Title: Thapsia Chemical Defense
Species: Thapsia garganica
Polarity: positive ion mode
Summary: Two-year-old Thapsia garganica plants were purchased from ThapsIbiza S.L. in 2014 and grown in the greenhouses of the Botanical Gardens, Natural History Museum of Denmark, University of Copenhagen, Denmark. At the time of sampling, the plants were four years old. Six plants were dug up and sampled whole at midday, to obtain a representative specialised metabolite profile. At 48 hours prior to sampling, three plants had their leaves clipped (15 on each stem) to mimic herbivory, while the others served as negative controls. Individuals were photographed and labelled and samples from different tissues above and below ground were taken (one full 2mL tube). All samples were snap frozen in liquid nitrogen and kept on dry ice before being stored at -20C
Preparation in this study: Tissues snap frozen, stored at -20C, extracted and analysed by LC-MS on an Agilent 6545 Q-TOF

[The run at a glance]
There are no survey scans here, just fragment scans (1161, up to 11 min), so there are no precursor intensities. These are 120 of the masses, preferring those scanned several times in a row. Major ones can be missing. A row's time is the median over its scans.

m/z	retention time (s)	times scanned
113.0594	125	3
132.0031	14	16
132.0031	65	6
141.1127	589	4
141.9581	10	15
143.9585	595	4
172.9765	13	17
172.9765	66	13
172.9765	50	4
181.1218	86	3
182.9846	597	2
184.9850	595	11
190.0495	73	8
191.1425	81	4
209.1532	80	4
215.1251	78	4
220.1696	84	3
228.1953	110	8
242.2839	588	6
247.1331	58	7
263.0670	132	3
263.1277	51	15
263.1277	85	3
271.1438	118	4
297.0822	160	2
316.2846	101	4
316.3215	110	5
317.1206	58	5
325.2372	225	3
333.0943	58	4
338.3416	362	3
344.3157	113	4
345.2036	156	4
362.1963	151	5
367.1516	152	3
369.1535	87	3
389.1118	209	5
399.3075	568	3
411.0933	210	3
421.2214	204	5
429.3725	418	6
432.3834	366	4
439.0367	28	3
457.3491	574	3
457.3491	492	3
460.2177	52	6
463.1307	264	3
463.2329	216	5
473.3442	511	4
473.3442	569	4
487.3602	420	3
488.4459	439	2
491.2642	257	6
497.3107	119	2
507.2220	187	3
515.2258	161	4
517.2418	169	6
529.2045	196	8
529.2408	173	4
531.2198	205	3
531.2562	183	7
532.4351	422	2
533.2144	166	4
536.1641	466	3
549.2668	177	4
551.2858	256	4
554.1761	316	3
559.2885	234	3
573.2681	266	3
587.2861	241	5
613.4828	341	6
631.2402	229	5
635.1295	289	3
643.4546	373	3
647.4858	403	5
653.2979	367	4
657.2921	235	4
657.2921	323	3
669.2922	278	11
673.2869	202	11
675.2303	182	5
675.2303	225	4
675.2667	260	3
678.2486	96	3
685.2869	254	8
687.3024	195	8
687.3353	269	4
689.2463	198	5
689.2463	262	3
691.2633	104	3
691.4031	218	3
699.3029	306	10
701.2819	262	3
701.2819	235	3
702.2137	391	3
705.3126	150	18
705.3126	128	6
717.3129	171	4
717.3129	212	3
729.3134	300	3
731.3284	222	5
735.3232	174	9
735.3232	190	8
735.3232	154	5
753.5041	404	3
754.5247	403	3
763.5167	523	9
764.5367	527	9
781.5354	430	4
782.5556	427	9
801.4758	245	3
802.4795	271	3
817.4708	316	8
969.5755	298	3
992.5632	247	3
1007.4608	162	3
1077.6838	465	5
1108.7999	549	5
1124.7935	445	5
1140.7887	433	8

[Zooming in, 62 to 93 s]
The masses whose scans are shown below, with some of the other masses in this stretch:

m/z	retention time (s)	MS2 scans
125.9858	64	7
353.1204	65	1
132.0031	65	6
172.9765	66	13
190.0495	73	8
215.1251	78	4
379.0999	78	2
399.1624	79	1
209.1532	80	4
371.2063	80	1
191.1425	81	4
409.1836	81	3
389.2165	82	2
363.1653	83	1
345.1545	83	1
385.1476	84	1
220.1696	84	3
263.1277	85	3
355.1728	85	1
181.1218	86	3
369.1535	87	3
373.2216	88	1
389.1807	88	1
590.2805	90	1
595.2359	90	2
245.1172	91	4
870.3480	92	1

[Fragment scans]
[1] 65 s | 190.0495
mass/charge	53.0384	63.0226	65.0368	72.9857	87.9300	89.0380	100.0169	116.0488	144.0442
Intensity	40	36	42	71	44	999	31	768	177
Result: [M+H]+ of Kynurenic acid (C10H7NO3); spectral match. c1cccc2c(O)cc(C(=O)O)nc12.
Fragment ions: m/z 63.0226 C5H3+; m/z 89.0380 C7H5+; m/z 116.0488 C8H6N+; m/z 144.0442 C9H6NO+

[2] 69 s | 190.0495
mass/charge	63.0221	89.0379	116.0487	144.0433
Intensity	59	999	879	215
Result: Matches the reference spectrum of Kynurenic acid. Formula C10H7NO3, ion [M+H]+, structure O=C(O)c1cc(O)c2ccccc2n1. (Quinolines and derivatives).
Fragment ions: m/z 63.0221 C5H3+; m/z 89.0379 C7H5+; m/z 116.0487 C8H6N+; m/z 144.0433 C9H6NO+

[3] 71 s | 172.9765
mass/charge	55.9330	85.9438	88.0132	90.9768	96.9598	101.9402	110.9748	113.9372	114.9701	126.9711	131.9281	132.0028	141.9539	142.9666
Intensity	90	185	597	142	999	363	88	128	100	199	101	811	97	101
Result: Likely inorganic or metal-containing ion. (p = 0.80)

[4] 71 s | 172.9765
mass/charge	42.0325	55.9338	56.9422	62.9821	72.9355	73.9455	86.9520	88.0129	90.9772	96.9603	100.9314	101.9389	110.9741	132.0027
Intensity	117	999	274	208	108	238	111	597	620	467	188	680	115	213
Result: Likely inorganic or metal-containing ion. (p = 0.80)

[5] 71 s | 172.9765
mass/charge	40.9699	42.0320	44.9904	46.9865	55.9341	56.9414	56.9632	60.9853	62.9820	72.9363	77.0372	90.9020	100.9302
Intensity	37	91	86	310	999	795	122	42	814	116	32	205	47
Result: Likely inorganic or metal-containing ion. (p = 0.80)

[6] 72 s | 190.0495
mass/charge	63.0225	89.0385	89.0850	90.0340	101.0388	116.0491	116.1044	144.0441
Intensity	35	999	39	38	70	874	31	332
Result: C10H7NO3, seen as [M+H]+. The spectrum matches Kynurenic acid, O=C(O)c1cc(O)c2ccccc2n1 (MSI level 2). Class: Organoheterocyclic compounds / Quinolines and derivatives.
Fragment ions: m/z 63.0225 C5H3+; m/z 89.0385 C7H5+; m/z 90.0340 C6H4N+; m/z 101.0388 C8H5+; m/z 116.0491 C8H6N+; m/z 144.0441 C9H6NO+

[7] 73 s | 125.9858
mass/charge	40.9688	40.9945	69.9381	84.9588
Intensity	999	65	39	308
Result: Likely inorganic or metal-containing ion. This scan alone may not settle the call. (p = 0.67)

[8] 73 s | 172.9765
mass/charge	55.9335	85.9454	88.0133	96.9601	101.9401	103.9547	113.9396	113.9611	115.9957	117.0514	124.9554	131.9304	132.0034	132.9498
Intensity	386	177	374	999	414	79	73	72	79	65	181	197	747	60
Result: Likely inorganic or metal-containing ion. (p = 0.80)

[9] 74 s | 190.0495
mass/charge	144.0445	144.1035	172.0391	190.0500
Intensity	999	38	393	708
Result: [M+H]+ of C10H7NO3, probably Kynurenic acid, O=C(O)c1cc(=O)c2ccccc2[nH]1. (p = 0.78).
Candidates for C10H7NO3 [M+H]+, with the chance of each: 0.78 Kynurenic acid, O=C(O)c1cc(=O)c2ccccc2[nH]1; 0.04 8-hydroxy-2-quinolinecarboxylic acid, O=C(O)c1ccc2cccc(O)c2n1; 0.18 something else
Fragment ions: m/z 144.0445 C9H6NO+; m/z 172.0391 C10H6NO2+; m/z 190.0500 C10H8NO3+ precursor

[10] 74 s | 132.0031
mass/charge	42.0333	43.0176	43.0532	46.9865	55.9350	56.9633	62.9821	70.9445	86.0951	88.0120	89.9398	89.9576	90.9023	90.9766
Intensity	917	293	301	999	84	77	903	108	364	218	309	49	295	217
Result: Likely inorganic or metal-containing ion. (p = 0.80)

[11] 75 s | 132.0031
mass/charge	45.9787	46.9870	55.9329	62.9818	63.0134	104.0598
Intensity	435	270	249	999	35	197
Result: Likely inorganic or metal-containing ion. (p = 0.80)

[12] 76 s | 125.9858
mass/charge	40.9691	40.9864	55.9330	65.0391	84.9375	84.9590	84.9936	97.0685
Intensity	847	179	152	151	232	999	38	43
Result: Likely inorganic or metal-containing ion. (p = 0.80)

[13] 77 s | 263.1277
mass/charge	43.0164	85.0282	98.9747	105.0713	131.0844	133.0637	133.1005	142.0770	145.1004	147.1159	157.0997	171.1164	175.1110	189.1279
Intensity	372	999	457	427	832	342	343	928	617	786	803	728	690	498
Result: The ion is C15H19O4+. (p = 1.00).
Fragment ions: m/z 85.0282 C4H5O2+; m/z 131.0844 C10H11+; m/z 133.0637 C9H9O+; m/z 133.1005 C10H13+; m/z 142.0770 C11H10+•; m/z 145.1004 C11H13+; m/z 147.1159 C11H15+; m/z 157.0997 C12H13+; m/z 171.1164 C13H15+; m/z 175.1110 C12H15O+; m/z 189.1279 C13H17O+

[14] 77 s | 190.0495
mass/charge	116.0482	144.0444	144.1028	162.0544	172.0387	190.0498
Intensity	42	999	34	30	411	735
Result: [M+H]+ of C10H7NO3, probably Kynurenic acid, O=C(O)c1cc(=O)c2ccccc2[nH]1. (p = 0.78).
Candidates for C10H7NO3 [M+H]+, with the chance of each: 0.78 Kynurenic acid, O=C(O)c1cc(=O)c2ccccc2[nH]1; 0.04 8-hydroxy-2-quinolinecarboxylic acid, O=C(O)c1ccc2cccc(O)c2n1; 0.18 something else
Fragment ions: m/z 116.0482 C8H6N+; m/z 144.0444 C9H6NO+; m/z 172.0387 C10H6NO2+; m/z 190.0498 C10H8NO3+ precursor

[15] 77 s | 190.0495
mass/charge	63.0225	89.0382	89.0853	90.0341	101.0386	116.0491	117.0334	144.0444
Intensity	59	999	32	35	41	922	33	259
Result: C10H7NO3, seen as [M+H]+. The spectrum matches Kynurenic acid, O=C(O)c1cc(O)c2ccccc2n1 (MSI level 2). Compound class: Quinolines and derivatives.
Fragment ions: m/z 63.0225 C5H3+; m/z 89.0382 C7H5+; m/z 90.0341 C6H4N+; m/z 101.0386 C8H5+; m/z 116.0491 C8H6N+; m/z 144.0444 C9H6NO+

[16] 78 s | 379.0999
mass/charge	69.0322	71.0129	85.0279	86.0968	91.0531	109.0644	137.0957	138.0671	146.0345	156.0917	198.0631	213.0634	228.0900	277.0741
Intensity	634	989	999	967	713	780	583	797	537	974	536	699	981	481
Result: Small ions: 86.0968 C5H12N+, 85.0279 C4H5O2+, 71.0129 C3H3O2+. Often a marker: 86.0968 (leucine or isoleucine immonium); isomers are possible. No formula scored well. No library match.

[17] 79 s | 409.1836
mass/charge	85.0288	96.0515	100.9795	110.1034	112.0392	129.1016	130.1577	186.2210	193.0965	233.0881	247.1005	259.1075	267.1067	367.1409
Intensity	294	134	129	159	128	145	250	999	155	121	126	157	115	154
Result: Small ions: 130.1577 C8H20N+, 112.0392 C5H6NO2+, 85.0288 C4H5O2+. No formula scored well. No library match.

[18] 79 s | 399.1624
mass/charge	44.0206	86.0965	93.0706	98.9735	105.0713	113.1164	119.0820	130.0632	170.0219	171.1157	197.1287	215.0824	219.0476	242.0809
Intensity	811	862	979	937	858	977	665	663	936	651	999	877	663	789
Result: Small ions: 93.0706 C7H9+, 86.0965 C5H12N+. Often a marker: 86.0965 (leucine or isoleucine immonium); isomers are possible. No formula scored well. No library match.

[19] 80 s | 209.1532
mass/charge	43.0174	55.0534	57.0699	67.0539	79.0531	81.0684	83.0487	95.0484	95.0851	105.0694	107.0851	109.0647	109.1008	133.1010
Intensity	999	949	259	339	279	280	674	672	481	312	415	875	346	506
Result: The ion is C13H21O2+. (p = 1.00).
Fragment ions: m/z 43.0174 C2H3O+; m/z 55.0534 C4H7+; m/z 57.0699 C4H9+; m/z 67.0539 C5H7+; m/z 79.0531 C6H7+; m/z 83.0487 C5H7O+; m/z 95.0484 C6H7O+; m/z 95.0851 C7H11+; m/z 105.0694 C8H9+; m/z 107.0851 C8H11+; m/z 109.0647 C7H9O+; m/z 109.1008 C8H13+; m/z 133.1010 C10H13+

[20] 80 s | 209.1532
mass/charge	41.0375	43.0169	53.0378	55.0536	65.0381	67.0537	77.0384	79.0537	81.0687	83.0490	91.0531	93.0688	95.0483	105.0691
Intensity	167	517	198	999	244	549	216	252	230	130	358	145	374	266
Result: The ion is C13H21O2+. (p = 1.00).
Fragment ions: m/z 41.0375 C3H5+; m/z 43.0169 C2H3O+; m/z 53.0378 C4H5+; m/z 55.0536 C4H7+; m/z 65.0381 C5H5+; m/z 67.0537 C5H7+; m/z 77.0384 C6H5+; m/z 79.0537 C6H7+; m/z 81.0687 C6H9+; m/z 83.0490 C5H7O+; m/z 91.0531 C7H7+; m/z 93.0688 C7H9+; m/z 95.0483 C6H7O+; m/z 105.0691 C8H9+

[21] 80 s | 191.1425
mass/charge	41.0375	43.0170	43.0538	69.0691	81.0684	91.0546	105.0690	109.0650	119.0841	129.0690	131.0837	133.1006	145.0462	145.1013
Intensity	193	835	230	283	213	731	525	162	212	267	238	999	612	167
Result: The ion is C13H19O+. (p = 1.00).
Fragment ions: m/z 41.0375 C3H5+; m/z 43.0170 C2H3O+; m/z 43.0538 C3H7+; m/z 69.0691 C5H9+; m/z 91.0546 C7H7+; m/z 105.0690 C8H9+; m/z 109.0650 C7H9O+; m/z 119.0841 C9H11+; m/z 129.0690 C10H9+; m/z 133.1006 C10H13+; m/z 145.1013 C11H13+

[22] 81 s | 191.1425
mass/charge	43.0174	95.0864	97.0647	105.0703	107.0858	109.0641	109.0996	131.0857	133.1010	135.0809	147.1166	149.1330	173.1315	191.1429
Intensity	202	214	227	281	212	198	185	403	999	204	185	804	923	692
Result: The ion is C13H19O+. (p = 1.00).
Fragment ions: m/z 43.0174 C2H3O+; m/z 95.0864 C7H11+; m/z 97.0647 C6H9O+; m/z 105.0703 C8H9+; m/z 107.0858 C8H11+; m/z 109.0641 C7H9O+; m/z 131.0857 C10H11+; m/z 133.1010 C10H13+; m/z 135.0809 C9H11O+; m/z 147.1166 C11H15+; m/z 149.1330 C11H17+; m/z 173.1315 C13H17+; m/z 191.1429 C13H19O+ precursor

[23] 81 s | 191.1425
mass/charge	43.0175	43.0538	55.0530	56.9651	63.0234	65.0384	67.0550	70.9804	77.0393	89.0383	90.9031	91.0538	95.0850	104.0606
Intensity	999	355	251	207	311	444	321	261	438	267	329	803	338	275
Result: Likely formula C13H18O ([M+H]+, ion C13H19O+). (p = 0.84).
Fragment ions: m/z 43.0175 C2H3O+; m/z 43.0538 C3H7+; m/z 55.0530 C4H7+; m/z 63.0234 C5H3+; m/z 65.0384 C5H5+; m/z 67.0550 C5H7+; m/z 77.0393 C6H5+; m/z 89.0383 C7H5+; m/z 91.0538 C7H7+; m/z 95.0850 C7H11+; m/z 104.0606 C8H8+•

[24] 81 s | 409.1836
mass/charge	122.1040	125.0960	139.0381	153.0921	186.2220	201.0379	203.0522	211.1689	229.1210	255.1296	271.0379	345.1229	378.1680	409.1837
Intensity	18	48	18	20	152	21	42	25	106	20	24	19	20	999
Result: Ion formula probably C19H30NaO8+.

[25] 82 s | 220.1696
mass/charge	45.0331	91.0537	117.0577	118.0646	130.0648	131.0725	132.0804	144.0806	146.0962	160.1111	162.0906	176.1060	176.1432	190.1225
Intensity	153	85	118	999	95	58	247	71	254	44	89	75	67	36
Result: Likely formula C14H21NO ([M+H]+, ion C14H22NO+). (p = 0.75).
Fragment ions: m/z 45.0331 C2H5O+; m/z 91.0537 C7H7+; m/z 117.0577 C8H7N+•; m/z 118.0646 C8H8N+; m/z 132.0804 C9H10N+; m/z 146.0962 C10H12N+; m/z 160.1111 C11H14N+; m/z 162.0906 C10H12NO+; m/z 176.1060 C11H14NO+; m/z 176.1432 C12H18N+

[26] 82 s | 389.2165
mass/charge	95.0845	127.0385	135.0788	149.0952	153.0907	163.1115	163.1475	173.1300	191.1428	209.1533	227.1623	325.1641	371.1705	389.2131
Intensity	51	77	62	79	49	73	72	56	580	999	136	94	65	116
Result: Likely formula C19H32O8 ([M+H]+, ion C19H33O8+). (p = 0.93).
Fragment ions: m/z 95.0845 C7H11+; m/z 127.0385 C6H7O3+; m/z 149.0952 C10H13O+; m/z 153.0907 C9H13O2+; m/z 163.1115 C11H15O+; m/z 163.1475 C12H19+; m/z 191.1428 C13H19O+; m/z 209.1533 C13H21O2+; m/z 227.1623 C13H23O3+; m/z 325.1641 C17H25O6+; m/z 389.2131 C19H33O8+ precursor

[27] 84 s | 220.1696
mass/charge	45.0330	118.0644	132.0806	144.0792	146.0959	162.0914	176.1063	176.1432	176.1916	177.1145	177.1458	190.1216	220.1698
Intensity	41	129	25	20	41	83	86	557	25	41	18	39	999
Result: Likely formula C14H21NO ([M+H]+, ion C14H22NO+). (p = 0.97).
Candidates for C14H21NO [M+H]+, with the chance of each: 0.14 4-(4-butylphenyl)morpholine, CCCCc1ccc(N2CCOCC2)cc1; 0.05 4-[4-(2-methylpropyl)phenyl]morpholine, CC(C)Cc1ccc(N2CCOCC2)cc1; 0.04 4-[3-(2-methylpropyl)phenyl]morpholine, CC(C)Cc1cccc(N2CCOCC2)c1; 0.77 something else
Fragment ions: m/z 45.0330 C2H5O+; m/z 118.0644 C8H8N+; m/z 132.0806 C9H10N+; m/z 146.0959 C10H12N+; m/z 162.0914 C10H12NO+; m/z 176.1063 C11H14NO+; m/z 176.1432 C12H18N+; m/z 190.1216 C12H16NO+; m/z 220.1698 C14H22NO+ precursor

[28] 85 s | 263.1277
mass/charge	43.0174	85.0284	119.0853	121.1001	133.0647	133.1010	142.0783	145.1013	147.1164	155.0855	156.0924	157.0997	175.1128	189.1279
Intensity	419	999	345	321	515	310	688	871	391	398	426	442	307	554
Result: The ion is C15H19O4+. (p = 1.00).
Fragment ions: m/z 43.0174 C2H3O+; m/z 85.0284 C4H5O2+; m/z 119.0853 C9H11+; m/z 121.1001 C9H13+; m/z 133.0647 C9H9O+; m/z 133.1010 C10H13+; m/z 142.0783 C11H10+•; m/z 145.1013 C11H13+; m/z 147.1164 C11H15+; m/z 155.0855 C12H11+; m/z 156.0924 C12H12+•; m/z 157.0997 C12H13+; m/z 189.1279 C13H17O+

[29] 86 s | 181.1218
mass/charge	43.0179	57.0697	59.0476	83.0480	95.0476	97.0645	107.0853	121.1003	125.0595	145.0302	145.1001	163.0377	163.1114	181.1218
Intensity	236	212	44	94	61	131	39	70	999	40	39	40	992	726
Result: The ion is C11H17O2+. (p = 1.00).
Fragment ions: m/z 43.0179 C2H3O+; m/z 57.0697 C4H9+; m/z 83.0480 C5H7O+; m/z 97.0645 C6H9O+; m/z 121.1003 C9H13+; m/z 125.0595 C7H9O2+; m/z 163.1114 C11H15O+; m/z 181.1218 C11H17O2+ precursor

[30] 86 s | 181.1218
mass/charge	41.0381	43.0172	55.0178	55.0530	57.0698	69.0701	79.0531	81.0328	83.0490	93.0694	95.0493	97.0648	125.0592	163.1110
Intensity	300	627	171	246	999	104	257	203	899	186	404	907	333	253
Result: The ion is C11H17O2+. (p = 0.99).
Fragment ions: m/z 41.0381 C3H5+; m/z 43.0172 C2H3O+; m/z 55.0178 C3H3O+; m/z 55.0530 C4H7+; m/z 57.0698 C4H9+; m/z 69.0701 C5H9+; m/z 79.0531 C6H7+; m/z 81.0328 C5H5O+; m/z 83.0490 C5H7O+; m/z 93.0694 C7H9+; m/z 95.0493 C6H7O+; m/z 97.0648 C6H9O+; m/z 125.0592 C7H9O2+; m/z 163.1110 C11H15O+

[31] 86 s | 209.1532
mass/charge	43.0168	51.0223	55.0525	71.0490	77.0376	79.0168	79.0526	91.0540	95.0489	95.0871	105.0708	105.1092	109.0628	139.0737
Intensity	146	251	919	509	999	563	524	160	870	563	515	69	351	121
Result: Likely formula C13H20O2 ([M+H]+, ion C13H21O2+). (p = 0.94).
Fragment ions: m/z 43.0168 C2H3O+; m/z 51.0223 C4H3+; m/z 71.0490 C4H7O+; m/z 77.0376 C6H5+; m/z 79.0168 C5H3O+; m/z 91.0540 C7H7+; m/z 95.0489 C6H7O+; m/z 105.0708 C8H9+

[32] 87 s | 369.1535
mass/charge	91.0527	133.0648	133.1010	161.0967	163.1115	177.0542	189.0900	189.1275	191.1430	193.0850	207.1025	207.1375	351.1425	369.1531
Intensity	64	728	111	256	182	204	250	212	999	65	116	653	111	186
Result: Likely formula C18H24O8 ([M+H]+, ion C18H25O8+). (p = 0.74).
Fragment ions: m/z 133.0648 C9H9O+; m/z 133.1010 C10H13+; m/z 161.0967 C11H13O+; m/z 163.1115 C11H15O+; m/z 177.0542 C10H9O3+; m/z 189.0900 C12H13O2+; m/z 189.1275 C13H17O+; m/z 191.1430 C13H19O+; m/z 193.0850 C11H13O3+; m/z 207.1025 C12H15O3+; m/z 207.1375 C13H19O2+; m/z 351.1425 C18H23O7+; m/z 369.1531 C18H25O8+ precursor

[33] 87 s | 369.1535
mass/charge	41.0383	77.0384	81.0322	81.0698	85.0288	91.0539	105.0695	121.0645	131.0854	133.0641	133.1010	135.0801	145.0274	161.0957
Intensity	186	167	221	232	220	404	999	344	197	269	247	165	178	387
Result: Likely formula C18H24O8 ([M+H]+, ion C18H25O8+). (p = 0.81).
Fragment ions: m/z 41.0383 C3H5+; m/z 77.0384 C6H5+; m/z 81.0322 C5H5O+; m/z 81.0698 C6H9+; m/z 85.0288 C4H5O2+; m/z 91.0539 C7H7+; m/z 105.0695 C8H9+; m/z 121.0645 C8H9O+; m/z 131.0854 C10H11+; m/z 133.0641 C9H9O+; m/z 133.1010 C10H13+; m/z 135.0801 C9H11O+; m/z 145.0274 C9H5O2+; m/z 161.0957 C11H13O+

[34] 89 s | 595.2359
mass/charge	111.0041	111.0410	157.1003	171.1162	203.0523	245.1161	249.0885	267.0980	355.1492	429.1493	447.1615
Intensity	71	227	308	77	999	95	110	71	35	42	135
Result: Likely formula C27H40O13 ([M+Na]+, ion C27H40NaO13+). (p = 0.85). Likely class: Prenol lipids.
Fragment ions: m/z 111.0041 C3H4NaO3+; m/z 111.0410 C4H8NaO2+; m/z 157.1003 C12H13+; m/z 171.1162 C13H15+; m/z 203.0523 C6H12NaO6+; m/z 245.1161 C15H17O3+; m/z 267.0980 C15H16NaO3+; m/z 429.1493 C21H26NaO8+; m/z 447.1615 C21H28NaO9+

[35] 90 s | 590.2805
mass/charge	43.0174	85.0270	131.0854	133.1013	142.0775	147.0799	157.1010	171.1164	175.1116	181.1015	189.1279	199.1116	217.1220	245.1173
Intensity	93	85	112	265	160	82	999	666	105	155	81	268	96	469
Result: Appears at about the same time as scan 34, and together they fit one molecule, C27H40O13, as [M+Na]+ there and [M+NH4]+ here. That would make the ion C27H44NO13+.
Fragment ions: m/z 43.0174 C2H3O+; m/z 85.0270 C4H5O2+; m/z 131.0854 C10H11+; m/z 133.1013 C10H13+; m/z 142.0775 C11H10+•; m/z 147.0799 C10H11O+; m/z 157.1010 C12H13+; m/z 171.1164 C13H15+; m/z 175.1116 C12H15O+; m/z 181.1015 C14H13+; m/z 189.1279 C13H17O+; m/z 199.1116 C14H15O+; m/z 217.1220 C14H17O2+; m/z 245.1173 C15H17O3+

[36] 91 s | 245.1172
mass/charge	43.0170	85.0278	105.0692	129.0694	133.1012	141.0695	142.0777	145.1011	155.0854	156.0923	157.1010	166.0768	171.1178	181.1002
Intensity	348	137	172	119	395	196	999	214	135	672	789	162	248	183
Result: The ion is C15H17O3+. (p = 1.00).
Fragment ions: m/z 43.0170 C2H3O+; m/z 85.0278 C4H5O2+; m/z 105.0692 C8H9+; m/z 129.0694 C10H9+; m/z 133.1012 C10H13+; m/z 141.0695 C11H9+; m/z 142.0777 C11H10+•; m/z 145.1011 C11H13+; m/z 155.0854 C12H11+; m/z 156.0923 C12H12+•; m/z 157.1010 C12H13+; m/z 166.0768 C13H10+•; m/z 181.1002 C14H13+

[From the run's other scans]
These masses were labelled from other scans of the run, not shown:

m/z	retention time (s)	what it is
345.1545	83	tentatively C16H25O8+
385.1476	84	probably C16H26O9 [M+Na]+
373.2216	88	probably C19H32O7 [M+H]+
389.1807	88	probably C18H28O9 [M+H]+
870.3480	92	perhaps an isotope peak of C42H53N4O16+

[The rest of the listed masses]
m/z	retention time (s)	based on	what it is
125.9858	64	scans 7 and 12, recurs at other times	probably an inorganic or metal-containing ion (perhaps background, or a peak's tail)
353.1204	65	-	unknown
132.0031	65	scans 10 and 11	probably an inorganic or metal-containing ion
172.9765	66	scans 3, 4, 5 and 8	probably an inorganic or metal-containing ion
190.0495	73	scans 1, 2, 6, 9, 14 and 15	putatively Kynurenic acid, C10H7NO3 [M+H]+
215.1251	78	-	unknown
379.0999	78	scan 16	unknown
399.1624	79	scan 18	unknown
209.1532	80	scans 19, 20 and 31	probably C13H20O2 [M+H]+
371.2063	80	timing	probably [M+H-H2O]+ of the molecule that gives 389.2165 (C19H32O8)
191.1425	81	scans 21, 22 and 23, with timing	probably [M+H-H2O]+ of the molecule that gives 209.1532 (C13H20O2)
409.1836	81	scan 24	tentatively C19H30NaO8+
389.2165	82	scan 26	probably C19H32O8 [M+H]+
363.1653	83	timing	probably [M+H]+ of the molecule that gives 385.1476 (C16H26O9)
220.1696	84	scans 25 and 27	probably C14H21NO [M+H]+
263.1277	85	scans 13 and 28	C15H19O4+
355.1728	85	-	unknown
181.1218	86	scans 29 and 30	C11H17O2+
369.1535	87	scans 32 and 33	probably C18H24O8 [M+H]+
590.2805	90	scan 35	probably C27H40O13 [M+NH4]+
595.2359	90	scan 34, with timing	probably [M+Na]+ of the molecule that gives 590.2805 (C27H40O13)
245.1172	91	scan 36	C15H17O3+

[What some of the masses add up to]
- At 80 s, 2 masses probably come from one molecule, C13H20O2: 209.1532 [M+H]+ and 191.1425 [M+H-H2O]+.
- At 82 s, 2 masses probably come from one molecule, C19H32O8: 389.2165 [M+H]+ and 371.2063 [M+H-H2O]+.
- At 84 s, 2 masses probably come from one molecule, C16H26O9: 385.1476 [M+Na]+ and 363.1653 [M+H]+.
- At 90 s, 2 masses probably come from one molecule, C27H40O13: 590.2805 [M+NH4]+ and 595.2359 [M+Na]+.